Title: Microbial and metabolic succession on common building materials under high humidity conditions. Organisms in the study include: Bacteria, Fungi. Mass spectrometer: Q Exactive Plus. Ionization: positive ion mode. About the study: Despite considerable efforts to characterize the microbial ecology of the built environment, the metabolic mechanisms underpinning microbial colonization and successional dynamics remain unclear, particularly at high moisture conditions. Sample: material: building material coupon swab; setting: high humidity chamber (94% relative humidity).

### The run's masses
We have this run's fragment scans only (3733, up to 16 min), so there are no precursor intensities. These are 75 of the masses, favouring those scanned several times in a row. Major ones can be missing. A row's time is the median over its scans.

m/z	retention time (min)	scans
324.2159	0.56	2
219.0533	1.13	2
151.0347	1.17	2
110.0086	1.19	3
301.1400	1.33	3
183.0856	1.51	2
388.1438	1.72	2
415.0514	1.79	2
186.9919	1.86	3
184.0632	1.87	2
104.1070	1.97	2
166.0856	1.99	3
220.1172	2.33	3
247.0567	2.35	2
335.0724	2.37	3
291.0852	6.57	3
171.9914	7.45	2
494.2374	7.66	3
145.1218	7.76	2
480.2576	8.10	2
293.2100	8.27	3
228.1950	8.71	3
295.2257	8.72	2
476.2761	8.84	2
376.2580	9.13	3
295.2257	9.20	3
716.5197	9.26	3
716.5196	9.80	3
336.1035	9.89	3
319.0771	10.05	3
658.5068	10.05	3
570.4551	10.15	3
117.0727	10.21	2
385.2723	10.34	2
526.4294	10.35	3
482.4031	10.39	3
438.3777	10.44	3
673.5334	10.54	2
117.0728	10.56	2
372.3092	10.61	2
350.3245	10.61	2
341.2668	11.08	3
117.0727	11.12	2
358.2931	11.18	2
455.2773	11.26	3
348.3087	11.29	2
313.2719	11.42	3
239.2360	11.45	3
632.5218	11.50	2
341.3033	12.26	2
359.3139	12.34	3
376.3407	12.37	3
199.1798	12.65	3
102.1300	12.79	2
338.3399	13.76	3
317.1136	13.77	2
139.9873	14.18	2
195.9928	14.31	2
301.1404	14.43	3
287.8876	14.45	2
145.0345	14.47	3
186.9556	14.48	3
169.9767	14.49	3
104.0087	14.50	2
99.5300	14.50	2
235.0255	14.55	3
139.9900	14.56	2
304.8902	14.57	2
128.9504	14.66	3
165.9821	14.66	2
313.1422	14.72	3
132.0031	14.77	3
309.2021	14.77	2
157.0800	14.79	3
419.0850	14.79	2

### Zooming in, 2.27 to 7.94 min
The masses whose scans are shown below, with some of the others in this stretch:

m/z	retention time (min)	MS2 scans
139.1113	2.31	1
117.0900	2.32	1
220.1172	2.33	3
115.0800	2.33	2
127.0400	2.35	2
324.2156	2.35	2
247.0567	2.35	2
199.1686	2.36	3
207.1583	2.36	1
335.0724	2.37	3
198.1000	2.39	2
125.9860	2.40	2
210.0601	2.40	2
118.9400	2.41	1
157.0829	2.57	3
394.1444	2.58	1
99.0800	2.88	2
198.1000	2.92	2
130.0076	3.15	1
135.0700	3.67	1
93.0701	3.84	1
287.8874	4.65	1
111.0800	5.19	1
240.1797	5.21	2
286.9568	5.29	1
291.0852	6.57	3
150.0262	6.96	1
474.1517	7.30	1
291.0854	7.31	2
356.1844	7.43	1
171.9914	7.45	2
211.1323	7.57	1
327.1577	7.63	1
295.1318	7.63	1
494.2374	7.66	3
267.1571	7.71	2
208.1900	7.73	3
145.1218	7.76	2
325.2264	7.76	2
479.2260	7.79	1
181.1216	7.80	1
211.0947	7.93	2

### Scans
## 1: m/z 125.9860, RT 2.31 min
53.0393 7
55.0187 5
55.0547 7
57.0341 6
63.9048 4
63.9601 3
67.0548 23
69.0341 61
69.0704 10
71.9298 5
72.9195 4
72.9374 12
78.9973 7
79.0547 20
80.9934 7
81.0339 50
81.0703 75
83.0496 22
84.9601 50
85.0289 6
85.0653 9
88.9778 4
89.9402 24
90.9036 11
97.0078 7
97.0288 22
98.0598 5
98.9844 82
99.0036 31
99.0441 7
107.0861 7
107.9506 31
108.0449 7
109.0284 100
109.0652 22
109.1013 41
Not annotated.

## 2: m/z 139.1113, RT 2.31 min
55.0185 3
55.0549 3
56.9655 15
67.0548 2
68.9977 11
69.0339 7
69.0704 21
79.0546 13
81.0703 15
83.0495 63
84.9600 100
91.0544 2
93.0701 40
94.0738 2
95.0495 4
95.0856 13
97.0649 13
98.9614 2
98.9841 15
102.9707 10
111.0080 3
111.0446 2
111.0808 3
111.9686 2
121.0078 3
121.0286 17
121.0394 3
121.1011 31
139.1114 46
The ion is C9H15O+.
Structure candidates for C9H14O [M+H]+, most likely first:
- Trans,cis-2,6-Nonadienal, CCC=CCCC=CC=O, p=14%
- 7-methyloct-6-en-1-yn-3-ol, C#CC(O)CCC=C(C)C, p=5%
- CC(C)C1C=CC(=O)CC1, p=5%
- not listed, p=76%
Assigned peaks:
- m/z 69.0339 C4H5O+ (C5H10 lost)
- m/z 69.0704 C5H9+ (C4H6O lost)
- m/z 79.0546 C6H7+ (C3H8O lost)
- m/z 81.0703 C6H9+ (C3H6O lost)
- m/z 83.0495 C5H7O+ (C4H8 lost)
- m/z 93.0701 C7H9+ (C2H6O lost)
- m/z 95.0856 C7H11+ (C2H4O lost)
- m/z 97.0649 C6H9O+ (C3H6 lost)
- m/z 121.1011 C9H13+ (H2O lost)
- m/z 139.1114 C9H15O+ (precursor)

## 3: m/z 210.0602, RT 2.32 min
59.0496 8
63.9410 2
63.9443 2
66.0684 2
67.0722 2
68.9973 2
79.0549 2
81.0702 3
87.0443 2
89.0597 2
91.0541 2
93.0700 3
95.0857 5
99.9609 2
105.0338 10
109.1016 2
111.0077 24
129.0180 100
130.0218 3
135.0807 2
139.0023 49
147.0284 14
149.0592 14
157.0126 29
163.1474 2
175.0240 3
Likely Citric acid, O=C(O)CC(O)(CC(=O)O)C(=O)O (C6H8O7, [M+NH4]+).
Structure candidates for C6H8O7 [M+NH4]+, most likely first:
- Citric acid, O=C(O)CC(O)(CC(=O)O)C(=O)O, p=84%
- not listed, p=16%
Assigned peaks:
- m/z 59.0496 C3H7O+
- m/z 111.0077 C5H3O3+
- m/z 129.0180 C5H5O4+
- m/z 147.0284 C5H7O5+ (CH5NO2 lost)
- m/z 157.0126 C6H5O5+ (2 H2O + NH3 lost)

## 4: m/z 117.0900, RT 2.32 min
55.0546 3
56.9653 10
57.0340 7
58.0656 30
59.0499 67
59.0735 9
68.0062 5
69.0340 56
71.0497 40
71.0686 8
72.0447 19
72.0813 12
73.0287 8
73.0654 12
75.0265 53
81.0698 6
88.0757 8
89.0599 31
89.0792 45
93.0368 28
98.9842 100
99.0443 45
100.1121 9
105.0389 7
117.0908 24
Best ion formula, uncertain: C6H13O2+. Some main peaks are unassigned, so the spectrum may be mixed.

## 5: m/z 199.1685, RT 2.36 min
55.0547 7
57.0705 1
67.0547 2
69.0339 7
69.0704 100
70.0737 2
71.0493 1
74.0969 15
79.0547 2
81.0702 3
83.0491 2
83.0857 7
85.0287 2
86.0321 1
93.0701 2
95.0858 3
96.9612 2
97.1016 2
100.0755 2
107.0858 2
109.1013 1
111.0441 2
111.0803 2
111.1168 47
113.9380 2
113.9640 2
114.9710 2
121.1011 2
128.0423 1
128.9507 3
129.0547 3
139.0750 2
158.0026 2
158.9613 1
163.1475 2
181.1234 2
C12H23O2+; most likely C12H22O2 as [M+H]+. No structure assigned.
Assigned peaks:
- m/z 55.0547 C4H7+
- m/z 69.0339 C4H5O+
- m/z 69.0704 C5H9+
- m/z 83.0857 C6H11+
- m/z 111.1168 C8H15+ (C4H8O2 lost)

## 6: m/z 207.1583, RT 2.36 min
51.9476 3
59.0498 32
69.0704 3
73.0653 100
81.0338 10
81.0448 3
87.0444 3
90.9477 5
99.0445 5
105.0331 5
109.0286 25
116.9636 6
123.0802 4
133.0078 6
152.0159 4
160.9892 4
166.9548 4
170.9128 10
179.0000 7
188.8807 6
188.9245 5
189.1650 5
C10H23O4+; most likely C10H22O4 as [M+H]+. No structure assigned. This scan alone may not settle the call.
Assigned peaks:
- m/z 59.0498 C3H7O+
- m/z 73.0653 C4H9O+
- m/z 81.0338 C5H5O+
- m/z 99.0445 C5H7O2+
- m/z 123.0802 C8H11O+

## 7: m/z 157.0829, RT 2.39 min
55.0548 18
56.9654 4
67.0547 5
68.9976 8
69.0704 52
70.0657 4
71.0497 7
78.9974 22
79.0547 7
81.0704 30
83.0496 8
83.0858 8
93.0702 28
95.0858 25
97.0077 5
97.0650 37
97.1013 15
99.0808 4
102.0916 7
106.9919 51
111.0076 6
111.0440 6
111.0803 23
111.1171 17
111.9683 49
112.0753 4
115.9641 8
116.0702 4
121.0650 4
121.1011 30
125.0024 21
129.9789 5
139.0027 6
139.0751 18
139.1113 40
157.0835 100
Best ion formula, uncertain: C6H14NaO3+. This scan alone may not settle the call. Some main peaks are unassigned, so the spectrum may be mixed.

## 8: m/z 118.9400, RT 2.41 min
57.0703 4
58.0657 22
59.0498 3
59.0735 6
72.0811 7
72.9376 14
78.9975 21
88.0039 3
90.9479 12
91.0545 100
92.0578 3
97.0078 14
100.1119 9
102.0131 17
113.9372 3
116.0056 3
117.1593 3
Unassigned.

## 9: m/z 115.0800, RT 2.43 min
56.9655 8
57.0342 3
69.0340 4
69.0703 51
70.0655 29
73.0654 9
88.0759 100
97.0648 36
Not annotated.

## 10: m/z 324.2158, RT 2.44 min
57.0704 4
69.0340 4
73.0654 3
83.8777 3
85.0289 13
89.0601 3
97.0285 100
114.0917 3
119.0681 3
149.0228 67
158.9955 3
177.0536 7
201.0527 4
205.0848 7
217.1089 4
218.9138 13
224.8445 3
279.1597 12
[M+NH4]+ of C18H26O4; a weak lead is Dipentyl phthalate, CCCCCOC(=O)c1ccccc1C(=O)OCCCCC or something close to it.
Structure candidates for C18H26O4 [M+NH4]+, most likely first:
- Dipentyl phthalate, CCCCCOC(=O)c1ccccc1C(=O)OCCCCC, p=37%
- Monoisodecyl phthalate, CC(C)CCCCCCCOC(=O)c1ccccc1C(=O)O, p=4%
- 2-O-heptyl 1-O-propyl benzene-1,2-dicarboxylate, CCCCCCCOC(=O)c1ccccc1C(=O)OCCC, p=4%
- not listed, p=55%
Assigned peaks:
- m/z 57.0704 C4H9+
- m/z 69.0340 C4H5O+
- m/z 85.0289 C4H5O2+
- m/z 97.0285 C5H5O2+
- m/z 149.0228 C8H5O3+
- m/z 177.0536 C10H9O3+
- m/z 279.1597 C16H23O4+ (C2H7N lost)

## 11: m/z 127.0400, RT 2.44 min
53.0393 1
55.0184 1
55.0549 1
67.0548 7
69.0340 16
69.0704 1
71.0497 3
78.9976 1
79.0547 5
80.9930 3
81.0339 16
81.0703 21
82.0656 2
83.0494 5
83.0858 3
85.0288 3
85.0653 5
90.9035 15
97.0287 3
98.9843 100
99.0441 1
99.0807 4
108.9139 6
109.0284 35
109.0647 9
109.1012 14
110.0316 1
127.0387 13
The ion is C6H7O3+. Some main peaks are unassigned, so the spectrum may be mixed.

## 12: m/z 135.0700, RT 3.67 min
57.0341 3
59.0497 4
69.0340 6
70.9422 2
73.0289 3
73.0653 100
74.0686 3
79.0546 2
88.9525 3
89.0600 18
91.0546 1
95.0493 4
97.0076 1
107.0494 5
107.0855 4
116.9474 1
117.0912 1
Low-mass fragments fit 107.0494 C7H7O+, 73.0653 C4H9O+, 69.0340 C4H5O+.

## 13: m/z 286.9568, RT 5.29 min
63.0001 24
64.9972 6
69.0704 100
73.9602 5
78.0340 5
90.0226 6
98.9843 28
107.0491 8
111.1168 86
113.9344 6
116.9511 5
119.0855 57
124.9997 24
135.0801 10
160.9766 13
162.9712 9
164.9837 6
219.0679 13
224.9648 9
Low-mass fragments fit 69.0704 C5H9+.

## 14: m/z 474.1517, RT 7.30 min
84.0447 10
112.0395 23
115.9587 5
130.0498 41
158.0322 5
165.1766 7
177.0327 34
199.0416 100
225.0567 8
Low-mass fragments fit 130.0498 C5H8NO3+, 112.0395 C5H6NO2+, 84.0447 C4H6NO+. Formula candidates: C27H24NO7+ 0.20; C19H28N3O9S+ 0.14.

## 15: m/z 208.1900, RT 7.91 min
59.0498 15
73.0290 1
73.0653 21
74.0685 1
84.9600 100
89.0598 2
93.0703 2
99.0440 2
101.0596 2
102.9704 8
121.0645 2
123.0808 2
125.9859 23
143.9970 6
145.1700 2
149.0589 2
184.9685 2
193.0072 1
Best ion formula, uncertain: C10H26NO3+. This scan alone may not settle the call. Some main peaks are unassigned, so the spectrum may be mixed.

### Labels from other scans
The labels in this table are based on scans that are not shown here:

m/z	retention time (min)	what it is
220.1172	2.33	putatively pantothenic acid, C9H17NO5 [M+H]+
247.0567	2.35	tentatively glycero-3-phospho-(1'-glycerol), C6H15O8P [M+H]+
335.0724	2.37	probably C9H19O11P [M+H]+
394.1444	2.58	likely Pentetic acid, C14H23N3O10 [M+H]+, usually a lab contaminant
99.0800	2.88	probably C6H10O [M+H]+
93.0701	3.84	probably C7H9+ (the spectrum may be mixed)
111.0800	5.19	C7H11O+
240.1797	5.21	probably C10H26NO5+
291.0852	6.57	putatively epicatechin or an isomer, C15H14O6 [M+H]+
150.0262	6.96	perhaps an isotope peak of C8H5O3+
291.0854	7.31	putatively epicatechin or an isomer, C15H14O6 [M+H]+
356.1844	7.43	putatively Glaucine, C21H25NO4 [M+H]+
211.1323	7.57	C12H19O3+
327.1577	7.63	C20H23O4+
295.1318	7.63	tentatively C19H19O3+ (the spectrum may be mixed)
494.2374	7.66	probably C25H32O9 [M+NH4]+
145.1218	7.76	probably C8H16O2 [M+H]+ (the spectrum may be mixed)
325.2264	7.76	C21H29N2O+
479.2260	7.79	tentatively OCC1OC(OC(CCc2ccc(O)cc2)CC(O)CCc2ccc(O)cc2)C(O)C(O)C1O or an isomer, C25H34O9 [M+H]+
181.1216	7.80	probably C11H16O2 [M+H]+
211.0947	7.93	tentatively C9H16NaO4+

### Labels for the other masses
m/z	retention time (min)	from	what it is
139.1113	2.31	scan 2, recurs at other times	C9H15O+ (perhaps background, or a peak's tail)
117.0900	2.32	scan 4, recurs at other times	tentatively C6H13O2+ (the spectrum may be mixed) (perhaps background, or a peak's tail)
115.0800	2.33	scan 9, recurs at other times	no label (perhaps background, or a peak's tail)
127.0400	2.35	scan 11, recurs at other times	probably C6H7O3+ (the spectrum may be mixed) (perhaps background, or a peak's tail)
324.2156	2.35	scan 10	tentatively Dipentyl phthalate or an isomer, C18H26O4 [M+NH4]+, usually a lab contaminant
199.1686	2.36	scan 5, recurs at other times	probably C12H22O2 [M+H]+ (perhaps background, or a peak's tail)
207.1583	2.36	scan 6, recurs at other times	probably C10H22O4 [M+H]+ (perhaps background, or a peak's tail)
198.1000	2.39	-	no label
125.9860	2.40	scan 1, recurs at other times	no label (perhaps background, or a peak's tail)
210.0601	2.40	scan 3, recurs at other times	likely Citric acid, C6H8O7 [M+NH4]+ (perhaps background, or a peak's tail)
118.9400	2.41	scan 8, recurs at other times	no label (perhaps background, or a peak's tail)
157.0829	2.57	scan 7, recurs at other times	tentatively C6H14NaO3+ (the spectrum may be mixed) (perhaps background, or a peak's tail)
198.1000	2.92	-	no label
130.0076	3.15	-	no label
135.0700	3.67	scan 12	no label
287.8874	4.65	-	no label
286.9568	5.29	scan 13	no label
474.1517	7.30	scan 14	no label
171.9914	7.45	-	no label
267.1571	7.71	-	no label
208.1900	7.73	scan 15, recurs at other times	tentatively C10H26NO3+ (the spectrum may be mixed) (perhaps background, or a peak's tail)